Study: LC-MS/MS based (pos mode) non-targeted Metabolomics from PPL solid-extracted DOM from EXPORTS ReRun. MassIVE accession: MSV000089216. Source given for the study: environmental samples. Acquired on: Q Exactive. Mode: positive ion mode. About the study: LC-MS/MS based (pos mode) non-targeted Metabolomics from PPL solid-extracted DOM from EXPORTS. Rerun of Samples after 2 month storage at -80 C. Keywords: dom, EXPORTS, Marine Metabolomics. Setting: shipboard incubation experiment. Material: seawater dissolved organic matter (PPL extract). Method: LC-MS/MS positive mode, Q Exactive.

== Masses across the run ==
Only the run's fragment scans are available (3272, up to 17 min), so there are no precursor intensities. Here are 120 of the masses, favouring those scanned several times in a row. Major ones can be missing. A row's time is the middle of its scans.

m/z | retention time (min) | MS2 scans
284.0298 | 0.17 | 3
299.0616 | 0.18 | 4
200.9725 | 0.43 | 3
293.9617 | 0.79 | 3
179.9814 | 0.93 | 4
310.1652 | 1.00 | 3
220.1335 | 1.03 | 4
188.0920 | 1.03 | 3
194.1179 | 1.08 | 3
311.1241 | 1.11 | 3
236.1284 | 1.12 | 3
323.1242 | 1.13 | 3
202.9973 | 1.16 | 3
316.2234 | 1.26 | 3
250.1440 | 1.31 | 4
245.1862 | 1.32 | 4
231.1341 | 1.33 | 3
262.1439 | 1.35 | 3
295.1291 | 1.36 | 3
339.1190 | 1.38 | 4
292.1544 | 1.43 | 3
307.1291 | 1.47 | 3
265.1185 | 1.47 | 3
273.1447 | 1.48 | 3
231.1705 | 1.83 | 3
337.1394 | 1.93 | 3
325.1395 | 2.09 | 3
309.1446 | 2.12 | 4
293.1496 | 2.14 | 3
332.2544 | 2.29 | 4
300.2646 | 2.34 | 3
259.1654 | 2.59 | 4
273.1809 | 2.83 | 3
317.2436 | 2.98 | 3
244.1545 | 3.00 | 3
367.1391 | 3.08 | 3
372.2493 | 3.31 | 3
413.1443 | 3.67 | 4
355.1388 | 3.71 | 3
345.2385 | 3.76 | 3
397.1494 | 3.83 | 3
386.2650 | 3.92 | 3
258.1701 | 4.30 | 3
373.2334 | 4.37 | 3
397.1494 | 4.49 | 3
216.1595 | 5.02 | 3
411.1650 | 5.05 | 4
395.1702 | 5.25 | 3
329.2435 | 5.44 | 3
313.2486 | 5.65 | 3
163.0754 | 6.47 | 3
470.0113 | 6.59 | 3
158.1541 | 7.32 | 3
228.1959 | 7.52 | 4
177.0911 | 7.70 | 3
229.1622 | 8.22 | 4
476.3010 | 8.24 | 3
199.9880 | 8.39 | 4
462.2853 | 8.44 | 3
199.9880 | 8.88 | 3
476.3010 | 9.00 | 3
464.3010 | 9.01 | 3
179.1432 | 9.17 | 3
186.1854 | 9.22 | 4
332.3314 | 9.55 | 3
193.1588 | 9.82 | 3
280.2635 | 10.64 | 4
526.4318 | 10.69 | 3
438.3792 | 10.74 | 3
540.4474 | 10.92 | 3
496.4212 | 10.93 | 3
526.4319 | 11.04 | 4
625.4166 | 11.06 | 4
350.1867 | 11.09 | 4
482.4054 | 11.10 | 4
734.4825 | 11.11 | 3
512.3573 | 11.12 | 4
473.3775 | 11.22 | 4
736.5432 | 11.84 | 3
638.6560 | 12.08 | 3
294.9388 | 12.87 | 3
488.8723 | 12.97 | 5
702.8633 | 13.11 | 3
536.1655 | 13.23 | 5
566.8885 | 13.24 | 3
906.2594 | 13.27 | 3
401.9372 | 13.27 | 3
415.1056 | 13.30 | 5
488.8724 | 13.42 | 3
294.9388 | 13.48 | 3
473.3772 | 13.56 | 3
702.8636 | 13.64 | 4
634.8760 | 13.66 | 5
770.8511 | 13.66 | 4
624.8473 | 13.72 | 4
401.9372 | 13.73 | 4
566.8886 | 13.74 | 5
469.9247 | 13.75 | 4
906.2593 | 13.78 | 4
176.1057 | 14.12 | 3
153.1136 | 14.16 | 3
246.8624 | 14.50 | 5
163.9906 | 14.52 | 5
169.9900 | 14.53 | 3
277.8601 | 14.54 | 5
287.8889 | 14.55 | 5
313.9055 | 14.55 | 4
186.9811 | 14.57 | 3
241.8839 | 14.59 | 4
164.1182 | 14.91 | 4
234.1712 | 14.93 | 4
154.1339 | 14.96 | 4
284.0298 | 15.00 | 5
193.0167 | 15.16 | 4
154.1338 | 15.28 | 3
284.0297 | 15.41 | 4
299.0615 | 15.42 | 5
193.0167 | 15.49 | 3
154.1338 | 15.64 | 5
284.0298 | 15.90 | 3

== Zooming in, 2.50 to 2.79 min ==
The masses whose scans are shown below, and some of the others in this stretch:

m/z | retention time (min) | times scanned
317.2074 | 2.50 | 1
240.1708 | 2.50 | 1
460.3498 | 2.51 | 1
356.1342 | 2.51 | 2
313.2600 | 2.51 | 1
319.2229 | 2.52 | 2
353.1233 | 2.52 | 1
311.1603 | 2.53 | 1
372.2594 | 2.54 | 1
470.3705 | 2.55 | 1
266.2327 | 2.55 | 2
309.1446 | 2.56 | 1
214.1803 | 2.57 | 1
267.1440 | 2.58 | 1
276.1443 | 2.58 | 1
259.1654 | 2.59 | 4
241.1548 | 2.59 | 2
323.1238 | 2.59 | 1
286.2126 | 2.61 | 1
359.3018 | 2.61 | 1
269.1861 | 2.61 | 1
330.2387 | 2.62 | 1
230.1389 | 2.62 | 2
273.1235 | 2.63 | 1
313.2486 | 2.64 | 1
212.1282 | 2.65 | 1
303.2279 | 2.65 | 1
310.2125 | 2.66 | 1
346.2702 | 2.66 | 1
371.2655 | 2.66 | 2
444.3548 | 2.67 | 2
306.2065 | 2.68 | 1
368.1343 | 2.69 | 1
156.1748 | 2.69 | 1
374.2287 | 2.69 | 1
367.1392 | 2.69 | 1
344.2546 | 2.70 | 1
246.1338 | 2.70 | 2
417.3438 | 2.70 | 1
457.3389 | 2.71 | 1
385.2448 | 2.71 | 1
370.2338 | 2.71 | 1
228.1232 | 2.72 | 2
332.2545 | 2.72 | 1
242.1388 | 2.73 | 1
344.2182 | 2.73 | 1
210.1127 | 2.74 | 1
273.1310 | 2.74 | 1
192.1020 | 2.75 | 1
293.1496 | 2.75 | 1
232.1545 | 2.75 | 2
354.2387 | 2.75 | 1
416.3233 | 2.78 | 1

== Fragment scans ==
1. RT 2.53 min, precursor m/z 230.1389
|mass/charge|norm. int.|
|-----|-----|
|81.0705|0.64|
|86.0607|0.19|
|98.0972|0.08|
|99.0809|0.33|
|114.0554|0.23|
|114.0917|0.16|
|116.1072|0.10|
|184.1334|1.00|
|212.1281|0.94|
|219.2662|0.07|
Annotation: Ion C11H20NO4+, likely [M+H]+ of C11H19NO4; structure open. Estimated probability 0.86.
Annotated peaks: 81.0705 C6H9+; 86.0607 C4H8NO+; 98.0972 C6H12N+; 99.0809 C6H11O+; 114.0554 C5H8NO2+; 114.0917 C6H12NO+; 116.1072 C6H14NO+; 184.1334 C10H18NO2+ loss of CH2O2; 212.1281 C11H18NO3+ loss of H2O

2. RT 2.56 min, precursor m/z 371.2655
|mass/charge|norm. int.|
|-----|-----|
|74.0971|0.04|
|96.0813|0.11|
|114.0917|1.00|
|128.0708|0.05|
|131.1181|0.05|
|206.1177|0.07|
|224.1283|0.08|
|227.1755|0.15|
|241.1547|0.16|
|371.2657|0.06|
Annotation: Ion C18H35N4O4+, likely [M+H]+ of C18H34N4O4; structure open. Estimated probability 0.97.
Possible structures for C18H34N4O4 [M+H]+ (probability): 7% NC(=O)CCCCCNC(=O)CCCCC(=O)NCCCCCC(N)=O (in silico); 4% NC(=O)CCCCCNC(=O)CCCCCNC(=O)CCCCC(N)=O (in silico); 89% none of these
Annotated peaks: 74.0971 C4H12N+; 96.0813 C6H10N+; 114.0917 C6H12NO+; 128.0708 C6H10NO2+; 131.1181 C6H15N2O+; 224.1283 C12H18NO3+; 227.1755 C12H23N2O2+; 241.1547 C12H21N2O3+; 371.2657 C18H35N4O4+ precursor

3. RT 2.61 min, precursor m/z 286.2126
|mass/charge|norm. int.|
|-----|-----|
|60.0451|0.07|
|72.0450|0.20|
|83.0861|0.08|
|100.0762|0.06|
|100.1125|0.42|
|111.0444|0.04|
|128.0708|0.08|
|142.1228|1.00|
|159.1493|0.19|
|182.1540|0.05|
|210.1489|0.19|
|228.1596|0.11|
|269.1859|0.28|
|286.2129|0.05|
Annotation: Composition C14H28N3O3+; not identified further. Estimated probability 0.98.
Annotated peaks: 60.0451 C2H6NO+; 72.0450 C3H6NO+; 83.0861 C6H11+; 100.0762 C5H10NO+; 100.1125 C6H14N+; 111.0444 C6H7O2+; 128.0708 C6H10NO2+; 142.1228 C8H16NO+; 159.1493 C8H19N2O+; 182.1540 C11H20NO+; 210.1489 C12H20NO2+ loss of C2H8N2O; 228.1596 C12H22NO3+ loss of C2H6N2; 269.1859 C14H25N2O3+ loss of NH3; 286.2129 C14H28N3O3+ precursor

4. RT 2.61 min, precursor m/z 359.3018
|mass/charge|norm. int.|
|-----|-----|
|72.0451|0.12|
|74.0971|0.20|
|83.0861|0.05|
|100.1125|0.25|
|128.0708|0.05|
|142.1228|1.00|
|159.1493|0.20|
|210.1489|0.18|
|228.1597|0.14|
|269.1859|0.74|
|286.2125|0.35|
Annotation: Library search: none. No formula scored well. Small ions: 159.1493 C8H19N2O+, 142.1228 C8H16NO+, 128.0708 C6H10NO2+, 100.1125 C6H14N+, 83.0861 C6H11+, 74.0971 C4H12N+, 72.0451 C3H6NO+.

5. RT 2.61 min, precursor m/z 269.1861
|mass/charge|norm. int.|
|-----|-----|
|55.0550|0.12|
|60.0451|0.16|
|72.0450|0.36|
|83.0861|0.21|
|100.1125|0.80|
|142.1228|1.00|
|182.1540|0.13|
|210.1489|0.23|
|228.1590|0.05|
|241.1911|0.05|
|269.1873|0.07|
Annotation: Tentative composition C14H25N2O3+. Estimated probability 0.75.
Annotated peaks: 55.0550 C4H7+; 60.0451 C2H6NO+; 72.0450 C3H6NO+; 83.0861 C6H11+; 100.1125 C6H14N+; 142.1228 C8H16NO+; 182.1540 C11H20NO+ loss of C3H5NO2; 210.1489 C12H20NO2+ loss of C2H5NO; 241.1911 C13H25N2O2+ loss of CO; 269.1873 C14H25N2O3+ precursor

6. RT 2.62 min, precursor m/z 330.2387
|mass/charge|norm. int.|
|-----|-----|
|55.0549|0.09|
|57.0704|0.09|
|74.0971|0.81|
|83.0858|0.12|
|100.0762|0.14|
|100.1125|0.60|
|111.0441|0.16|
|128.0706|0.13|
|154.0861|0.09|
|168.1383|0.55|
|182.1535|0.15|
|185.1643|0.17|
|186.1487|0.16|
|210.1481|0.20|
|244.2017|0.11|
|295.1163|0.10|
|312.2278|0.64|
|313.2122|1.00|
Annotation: Composition C16H32N3O4+; not identified further. Estimated probability 0.96.
Annotated peaks: 55.0549 C4H7+; 57.0704 C4H9+; 74.0971 C4H12N+; 83.0858 C6H11+; 100.0762 C5H10NO+; 100.1125 C6H14N+; 111.0441 C6H7O2+; 128.0706 C6H10NO2+; 154.0861 C8H12NO2+; 168.1383 C10H18NO+; 186.1487 C10H20NO2+; 244.2017 C12H26N3O2+ loss of C4H6O2; 313.2122 C16H29N2O4+ loss of NH3

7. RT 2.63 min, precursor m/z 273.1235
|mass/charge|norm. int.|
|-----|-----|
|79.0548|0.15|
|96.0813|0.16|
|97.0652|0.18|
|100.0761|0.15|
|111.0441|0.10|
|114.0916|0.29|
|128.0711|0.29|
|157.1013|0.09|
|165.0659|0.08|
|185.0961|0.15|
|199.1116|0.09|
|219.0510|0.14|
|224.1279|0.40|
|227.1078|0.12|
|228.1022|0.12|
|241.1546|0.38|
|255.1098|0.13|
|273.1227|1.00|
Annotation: Tentative composition C15H17N2O3+. Estimated probability 0.69.
Annotated peaks: 79.0548 C6H7+; 96.0813 C6H10N+; 97.0652 C6H9O+; 100.0761 C5H10NO+; 111.0441 C6H7O2+; 114.0916 C6H12NO+; 128.0711 C6H10NO2+; 157.1013 C12H13+; 165.0659 C8H9N2O2+; 185.0961 C13H13O+ loss of C2H4N2O2; 199.1116 C14H15O+ loss of CH2N2O2; 228.1022 C14H14NO2+ loss of CH3NO; 273.1227 C15H17N2O3+ precursor

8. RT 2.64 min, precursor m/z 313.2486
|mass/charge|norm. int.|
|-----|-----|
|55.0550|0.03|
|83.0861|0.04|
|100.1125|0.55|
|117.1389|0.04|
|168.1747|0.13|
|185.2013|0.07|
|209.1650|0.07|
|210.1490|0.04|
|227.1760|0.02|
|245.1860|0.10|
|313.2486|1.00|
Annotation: Ion C17H33N2O3+, likely [M+H]+ of C17H32N2O3; structure open. Estimated probability 0.88. Likely class: Fatty Acyls.
Possible structures for C17H32N2O3 [M+H]+ (probability): 17% O=C(O)CCCCC(=O)NCCCCCCNC1CCCC1 (in silico); 83% none of these
Annotated peaks: 55.0550 C4H7+; 83.0861 C6H11+; 100.1125 C6H14N+; 117.1389 C6H17N2+; 168.1747 C11H22N+; 185.2013 C11H25N2+; 209.1650 C12H21N2O+; 210.1490 C12H20NO2+; 227.1760 C12H23N2O2+ loss of C5H10O; 245.1860 C12H25N2O3+ loss of C5H8; 313.2486 C17H33N2O3+ precursor

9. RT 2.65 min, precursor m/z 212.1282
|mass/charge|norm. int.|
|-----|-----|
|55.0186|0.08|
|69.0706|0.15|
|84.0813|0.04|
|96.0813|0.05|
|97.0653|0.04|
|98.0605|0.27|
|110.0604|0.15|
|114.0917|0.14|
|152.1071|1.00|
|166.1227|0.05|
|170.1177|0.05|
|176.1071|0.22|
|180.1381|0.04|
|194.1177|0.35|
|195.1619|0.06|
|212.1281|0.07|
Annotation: Appears at about the same time as scan 1, and the two masses fit one molecule, C11H19NO4, as [M+H]+ there and [M+H-H2O]+ here. That would make the ion C11H18NO3+.
Annotated peaks: 55.0186 C3H3O+; 69.0706 C5H9+; 84.0813 C5H10N+; 96.0813 C6H10N+; 97.0653 C6H9O+; 98.0605 C5H8NO+; 110.0604 C6H8NO+; 114.0917 C6H12NO+ loss of C5H6O2; 152.1071 C9H14NO+ loss of C2H4O2; 166.1227 C10H16NO+ loss of CH2O2; 170.1177 C9H16NO2+ loss of C2H2O; 176.1071 C11H14NO+ loss of 2 H2O; 194.1177 C11H16NO2+ loss of H2O; 212.1281 C11H18NO3+ precursor

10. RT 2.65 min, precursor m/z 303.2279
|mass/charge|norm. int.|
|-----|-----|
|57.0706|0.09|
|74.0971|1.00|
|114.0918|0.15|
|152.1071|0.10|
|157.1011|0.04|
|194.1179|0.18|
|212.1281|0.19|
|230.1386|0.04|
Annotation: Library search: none. Formula candidates: C15H31N2O4+, score 0.21. Small ions: 114.0918 C6H12NO+, 74.0971 C4H12N+.

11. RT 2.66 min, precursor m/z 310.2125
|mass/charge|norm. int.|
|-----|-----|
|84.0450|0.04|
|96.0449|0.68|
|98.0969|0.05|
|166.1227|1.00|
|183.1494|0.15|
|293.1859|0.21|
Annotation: Composition C16H28N3O3+; not identified further. Estimated probability 0.99.
Annotated peaks: 84.0450 C4H6NO+; 96.0449 C5H6NO+; 98.0969 C6H12N+; 166.1227 C10H16NO+; 183.1494 C10H19N2O+; 293.1859 C16H25N2O3+ loss of NH3

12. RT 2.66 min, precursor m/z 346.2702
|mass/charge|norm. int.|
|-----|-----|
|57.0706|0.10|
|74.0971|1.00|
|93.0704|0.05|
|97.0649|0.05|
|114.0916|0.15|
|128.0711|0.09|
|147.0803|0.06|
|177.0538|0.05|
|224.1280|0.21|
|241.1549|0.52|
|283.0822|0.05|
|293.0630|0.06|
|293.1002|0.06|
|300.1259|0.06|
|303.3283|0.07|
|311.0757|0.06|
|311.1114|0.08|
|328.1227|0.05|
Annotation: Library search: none. Formula candidates: C17H36N3O4+, score 0.11. Small ions: 128.0711 C6H10NO2+, 114.0916 C6H12NO+, 97.0649 C6H9O+, 93.0704 C7H9+, 74.0971 C4H12N+.

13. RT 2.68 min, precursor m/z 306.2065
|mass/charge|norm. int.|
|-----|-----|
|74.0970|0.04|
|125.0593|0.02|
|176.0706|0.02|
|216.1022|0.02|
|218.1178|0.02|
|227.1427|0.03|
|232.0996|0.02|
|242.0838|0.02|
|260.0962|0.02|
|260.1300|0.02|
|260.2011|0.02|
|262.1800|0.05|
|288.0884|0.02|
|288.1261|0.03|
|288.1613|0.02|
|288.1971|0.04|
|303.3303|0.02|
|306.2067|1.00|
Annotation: Composition C18H28NO3+; not identified further. Estimated probability 0.98.
Annotated peaks: 74.0970 C4H12N+; 125.0593 C7H9O2+; 176.0706 C10H10NO2+; 218.1178 C13H16NO2+ loss of C5H12O; 260.2011 C17H26NO+ loss of CH2O2; 262.1800 C16H24NO2+ loss of C2H4O; 288.1971 C18H26NO2+ loss of H2O; 306.2067 C18H28NO3+ precursor

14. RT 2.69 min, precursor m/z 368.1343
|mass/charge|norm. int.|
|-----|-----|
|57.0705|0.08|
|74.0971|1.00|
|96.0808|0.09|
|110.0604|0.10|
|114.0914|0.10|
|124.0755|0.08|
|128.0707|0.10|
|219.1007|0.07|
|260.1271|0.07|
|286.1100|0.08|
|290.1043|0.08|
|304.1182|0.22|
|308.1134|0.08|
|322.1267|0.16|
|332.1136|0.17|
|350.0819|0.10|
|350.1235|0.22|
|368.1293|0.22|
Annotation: Ion C17H22NO8+, likely [M+H]+ of C17H21NO8; structure open. Estimated probability 0.83.
Annotated peaks: 57.0705 C4H9+; 74.0971 C4H12N+; 96.0808 C6H10N+; 110.0604 C6H8NO+; 114.0914 C6H12NO+; 124.0755 C7H10NO+; 128.0707 C6H10NO2+; 304.1182 C16H18NO5+ loss of CH2O2 + H2O; 308.1134 C15H18NO6+ loss of C2H4O2; 332.1136 C17H18NO6+ loss of 2 H2O; 350.1235 C17H20NO7+ loss of H2O

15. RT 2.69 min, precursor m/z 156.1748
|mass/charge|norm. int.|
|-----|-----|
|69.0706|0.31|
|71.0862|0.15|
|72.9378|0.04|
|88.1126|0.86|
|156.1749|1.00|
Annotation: Composition C10H22N+; not identified further. Estimated probability 1.00. Likely class: Organonitrogen compounds.
Annotated peaks: 69.0706 C5H9+ loss of C5H13N; 71.0862 C5H11+ loss of C5H11N; 88.1126 C5H14N+ loss of C5H8; 156.1749 C10H22N+ precursor

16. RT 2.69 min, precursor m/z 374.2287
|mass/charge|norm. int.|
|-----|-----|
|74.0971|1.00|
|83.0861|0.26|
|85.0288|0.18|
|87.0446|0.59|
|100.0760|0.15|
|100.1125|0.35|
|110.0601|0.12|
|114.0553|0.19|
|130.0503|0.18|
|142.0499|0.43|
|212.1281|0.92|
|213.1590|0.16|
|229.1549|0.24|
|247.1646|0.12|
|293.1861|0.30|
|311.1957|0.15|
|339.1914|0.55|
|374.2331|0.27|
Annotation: Tentative composition C17H32N3O6+. Estimated probability 0.52.
Annotated peaks: 74.0971 C4H12N+; 83.0861 C6H11+; 85.0288 C4H5O2+; 87.0446 C4H7O2+; 100.0760 C5H10NO+; 100.1125 C6H14N+; 110.0601 C6H8NO+; 114.0553 C5H8NO2+; 130.0503 C5H8NO3+; 142.0499 C6H8NO3+; 212.1281 C11H18NO3+; 229.1549 C11H21N2O3+; 293.1861 C16H25N2O3+; 374.2331 C17H32N3O6+ precursor

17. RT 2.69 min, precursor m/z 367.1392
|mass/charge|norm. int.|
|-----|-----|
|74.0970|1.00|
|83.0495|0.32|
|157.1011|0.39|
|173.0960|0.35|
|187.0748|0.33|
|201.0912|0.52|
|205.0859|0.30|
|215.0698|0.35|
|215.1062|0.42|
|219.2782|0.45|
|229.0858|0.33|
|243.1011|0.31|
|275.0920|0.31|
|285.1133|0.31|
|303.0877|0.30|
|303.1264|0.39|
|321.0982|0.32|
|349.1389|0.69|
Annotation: Ion C18H23O8+, likely [M+H]+ of C18H22O8; structure open. Estimated probability 0.92.
Annotated peaks: 83.0495 C5H7O+; 157.1011 C12H13+; 173.0960 C12H13O+; 201.0912 C13H13O2+; 205.0859 C12H13O3+; 229.0858 C14H13O3+; 275.0920 C15H15O5+ loss of C3H8O3; 285.1133 C17H17O4+; 303.0877 C16H15O6+; 321.0982 C16H17O7+ loss of C2H6O

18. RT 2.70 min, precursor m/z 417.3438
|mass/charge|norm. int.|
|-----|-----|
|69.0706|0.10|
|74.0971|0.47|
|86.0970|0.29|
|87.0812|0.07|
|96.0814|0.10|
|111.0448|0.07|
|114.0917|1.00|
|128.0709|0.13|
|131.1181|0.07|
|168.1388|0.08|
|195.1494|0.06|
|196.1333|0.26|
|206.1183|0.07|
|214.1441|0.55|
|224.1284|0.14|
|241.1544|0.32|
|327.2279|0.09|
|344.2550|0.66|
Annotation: Tentative composition C21H45N4O4+. This ion alone may not settle the call. Estimated probability 0.66.
Annotated peaks: 69.0706 C5H9+; 74.0971 C4H12N+; 86.0970 C5H12N+; 87.0812 C5H11O+; 96.0814 C6H10N+; 111.0448 C6H7O2+; 114.0917 C6H12NO+; 128.0709 C6H10NO2+; 131.1181 C6H15N2O+; 168.1388 C10H18NO+; 195.1494 C11H19N2O+; 196.1333 C11H18NO2+; 206.1183 C12H16NO2+; 214.1441 C11H20NO3+; 224.1284 C12H18NO3+; 344.2550 C17H34N3O4+ loss of C4H11N

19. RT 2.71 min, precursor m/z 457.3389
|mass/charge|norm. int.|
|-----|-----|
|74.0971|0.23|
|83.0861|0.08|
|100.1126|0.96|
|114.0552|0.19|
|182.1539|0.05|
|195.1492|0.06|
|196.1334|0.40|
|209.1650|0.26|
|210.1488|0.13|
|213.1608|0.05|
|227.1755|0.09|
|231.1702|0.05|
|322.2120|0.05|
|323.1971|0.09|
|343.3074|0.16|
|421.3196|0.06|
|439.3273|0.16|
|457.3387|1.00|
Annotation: Ion C23H45N4O5+, likely [M+H]+ of C23H44N4O5; structure open. Estimated probability 0.98.
Annotated peaks: 74.0971 C4H12N+; 83.0861 C6H11+; 100.1126 C6H14N+; 114.0552 C5H8NO2+; 182.1539 C11H20NO+; 195.1492 C11H19N2O+; 196.1334 C11H18NO2+; 209.1650 C12H21N2O+; 210.1488 C12H20NO2+; 213.1608 C11H21N2O2+; 227.1755 C12H23N2O2+; 231.1702 C11H23N2O3+; 343.3074 C18H39N4O2+; 421.3196 C23H41N4O3+ loss of 2 H2O; 457.3387 C23H45N4O5+ precursor

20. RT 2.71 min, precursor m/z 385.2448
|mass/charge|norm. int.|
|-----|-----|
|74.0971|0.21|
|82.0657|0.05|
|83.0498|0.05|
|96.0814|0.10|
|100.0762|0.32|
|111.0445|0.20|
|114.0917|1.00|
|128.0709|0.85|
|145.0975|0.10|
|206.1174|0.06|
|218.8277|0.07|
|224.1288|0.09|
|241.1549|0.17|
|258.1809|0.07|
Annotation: Ion C18H33N4O5+, likely [M+H]+ of C18H32N4O5; structure open. Estimated probability 0.86.
Annotated peaks: 74.0971 C4H12N+; 82.0657 C5H8N+; 83.0498 C5H7O+; 96.0814 C6H10N+; 100.0762 C5H10NO+; 111.0445 C6H7O2+; 114.0917 C6H12NO+; 128.0709 C6H10NO2+; 145.0975 C6H13N2O2+; 206.1174 C12H16NO2+; 224.1288 C12H18NO3+; 241.1549 C12H21N2O3+

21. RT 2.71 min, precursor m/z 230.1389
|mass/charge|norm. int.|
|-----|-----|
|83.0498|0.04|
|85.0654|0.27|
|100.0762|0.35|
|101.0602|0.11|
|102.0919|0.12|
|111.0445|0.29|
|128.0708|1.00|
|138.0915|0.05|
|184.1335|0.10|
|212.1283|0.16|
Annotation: Ion C11H20NO4+, likely [M+H]+ of C11H19NO4; structure open. Estimated probability 0.79.
Annotated peaks: 83.0498 C5H7O+; 85.0654 C5H9O+; 100.0762 C5H10NO+; 101.0602 C5H9O2+; 102.0919 C5H12NO+; 111.0445 C6H7O2+; 128.0708 C6H10NO2+; 138.0915 C8H12NO+ loss of C3H8O3; 184.1335 C10H18NO2+ loss of CH2O2; 212.1283 C11H18NO3+ loss of H2O

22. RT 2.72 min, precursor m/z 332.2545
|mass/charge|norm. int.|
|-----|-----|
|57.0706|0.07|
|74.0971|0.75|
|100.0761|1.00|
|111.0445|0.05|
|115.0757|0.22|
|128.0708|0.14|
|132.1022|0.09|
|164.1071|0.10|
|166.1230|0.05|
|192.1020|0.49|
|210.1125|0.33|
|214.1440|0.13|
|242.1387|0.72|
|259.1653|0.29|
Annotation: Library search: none. No formula scored well. Small ions: 132.1022 C6H14NO2+, 128.0708 C6H10NO2+, 115.0757 C6H11O2+, 100.0761 C5H10NO+, 74.0971 C4H12N+.

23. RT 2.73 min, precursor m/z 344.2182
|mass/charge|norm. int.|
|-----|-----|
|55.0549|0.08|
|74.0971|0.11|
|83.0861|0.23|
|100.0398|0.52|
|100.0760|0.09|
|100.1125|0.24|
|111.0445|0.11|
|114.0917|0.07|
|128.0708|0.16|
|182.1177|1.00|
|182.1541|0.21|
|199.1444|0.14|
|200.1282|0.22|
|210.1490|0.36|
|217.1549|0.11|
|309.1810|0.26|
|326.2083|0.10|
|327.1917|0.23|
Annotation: Ion C16H30N3O5+, likely [M+H]+ of C16H29N3O5; structure open. Estimated probability 0.95.
Annotated peaks: 55.0549 C4H7+; 74.0971 C4H12N+; 83.0861 C6H11+; 100.0398 C4H6NO2+; 100.0760 C5H10NO+; 100.1125 C6H14N+; 111.0445 C6H7O2+; 114.0917 C6H12NO+; 128.0708 C6H10NO2+; 182.1177 C10H16NO2+; 182.1541 C11H20NO+; 199.1444 C10H19N2O2+; 200.1282 C10H18NO3+; 210.1490 C12H20NO2+; 217.1549 C10H21N2O3+; 309.1810 C16H25N2O4+ loss of H2O + NH3; 326.2083 C16H28N3O4+ loss of H2O; 327.1917 C16H27N2O5+ loss of NH3

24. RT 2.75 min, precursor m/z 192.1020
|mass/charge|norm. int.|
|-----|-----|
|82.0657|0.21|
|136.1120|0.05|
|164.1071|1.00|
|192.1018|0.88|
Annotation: Composition C11H14NO2+; not identified further. Estimated probability 1.00.
Annotated peaks: 82.0657 C5H8N+; 136.1120 C9H14N+ loss of C2O2; 164.1071 C10H14NO+ loss of CO; 192.1018 C11H14NO2+ precursor

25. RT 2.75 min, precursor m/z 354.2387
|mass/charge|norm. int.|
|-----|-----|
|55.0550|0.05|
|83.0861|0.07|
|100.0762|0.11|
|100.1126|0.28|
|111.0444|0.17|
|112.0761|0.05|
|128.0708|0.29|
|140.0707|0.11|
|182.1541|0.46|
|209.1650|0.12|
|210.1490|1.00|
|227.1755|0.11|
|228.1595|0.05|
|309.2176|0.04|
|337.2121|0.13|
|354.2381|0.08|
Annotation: Composition C18H32N3O4+; not identified further. Estimated probability 0.99.
Annotated peaks: 55.0550 C4H7+; 83.0861 C6H11+; 100.0762 C5H10NO+; 100.1126 C6H14N+; 111.0444 C6H7O2+; 112.0761 C6H10NO+; 128.0708 C6H10NO2+; 140.0707 C7H10NO2+; 182.1541 C11H20NO+; 209.1650 C12H21N2O+; 210.1490 C12H20NO2+; 227.1755 C12H23N2O2+; 228.1595 C12H22NO3+; 309.2176 C17H29N2O3+ loss of CH3NO; 354.2381 C18H32N3O4+ precursor

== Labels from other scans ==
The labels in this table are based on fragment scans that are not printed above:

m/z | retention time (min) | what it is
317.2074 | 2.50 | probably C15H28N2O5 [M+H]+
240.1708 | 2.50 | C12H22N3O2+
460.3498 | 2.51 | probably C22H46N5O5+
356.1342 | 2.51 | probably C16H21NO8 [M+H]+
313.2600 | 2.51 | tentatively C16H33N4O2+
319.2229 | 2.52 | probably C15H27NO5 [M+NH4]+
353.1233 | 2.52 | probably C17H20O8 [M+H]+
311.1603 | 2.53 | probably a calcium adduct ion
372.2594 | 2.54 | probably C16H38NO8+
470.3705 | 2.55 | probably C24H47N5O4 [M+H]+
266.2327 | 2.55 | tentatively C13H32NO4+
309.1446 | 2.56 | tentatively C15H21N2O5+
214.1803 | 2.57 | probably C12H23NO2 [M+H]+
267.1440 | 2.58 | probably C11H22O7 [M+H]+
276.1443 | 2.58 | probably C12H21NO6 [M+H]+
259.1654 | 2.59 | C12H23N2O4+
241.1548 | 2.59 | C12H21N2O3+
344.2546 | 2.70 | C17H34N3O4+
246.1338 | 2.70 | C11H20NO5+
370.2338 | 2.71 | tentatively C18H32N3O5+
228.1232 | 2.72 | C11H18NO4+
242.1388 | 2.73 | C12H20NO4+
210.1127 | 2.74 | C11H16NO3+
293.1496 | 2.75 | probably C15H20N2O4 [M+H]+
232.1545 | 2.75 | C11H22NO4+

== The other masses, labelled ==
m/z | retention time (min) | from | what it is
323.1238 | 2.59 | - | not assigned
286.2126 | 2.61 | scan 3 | C14H28N3O3+
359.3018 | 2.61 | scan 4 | not assigned
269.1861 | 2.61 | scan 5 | tentatively C14H25N2O3+
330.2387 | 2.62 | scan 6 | C16H32N3O4+
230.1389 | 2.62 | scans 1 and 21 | probably C11H19NO4 [M+H]+
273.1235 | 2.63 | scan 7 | tentatively C15H17N2O3+
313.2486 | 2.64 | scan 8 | probably C17H32N2O3 [M+H]+
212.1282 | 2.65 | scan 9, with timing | probably [M+H-H2O]+ of the molecule that gives 230.1389 (C11H19NO4)
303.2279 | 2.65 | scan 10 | not assigned
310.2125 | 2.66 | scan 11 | C16H28N3O3+
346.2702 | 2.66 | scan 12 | not assigned
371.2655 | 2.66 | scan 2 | probably C18H34N4O4 [M+H]+
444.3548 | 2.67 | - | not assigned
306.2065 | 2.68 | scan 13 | C18H28NO3+
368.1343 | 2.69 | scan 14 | probably C17H21NO8 [M+H]+
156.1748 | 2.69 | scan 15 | C10H22N+
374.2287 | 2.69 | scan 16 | tentatively C17H32N3O6+
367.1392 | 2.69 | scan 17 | probably C18H22O8 [M+H]+
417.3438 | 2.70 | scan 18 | tentatively C21H45N4O4+
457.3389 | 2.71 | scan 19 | probably C23H44N4O5 [M+H]+
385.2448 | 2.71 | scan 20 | probably C18H32N4O5 [M+H]+
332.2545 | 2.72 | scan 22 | not assigned
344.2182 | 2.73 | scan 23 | probably C16H29N3O5 [M+H]+
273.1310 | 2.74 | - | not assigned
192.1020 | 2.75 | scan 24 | C11H14NO2+
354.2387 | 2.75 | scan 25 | C18H32N3O4+
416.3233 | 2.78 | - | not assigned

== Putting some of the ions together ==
- At 2.62 min, 2 masses probably come from one molecule, C11H19NO4: 230.1389 [M+H]+ and 212.1282 [M+H-H2O]+.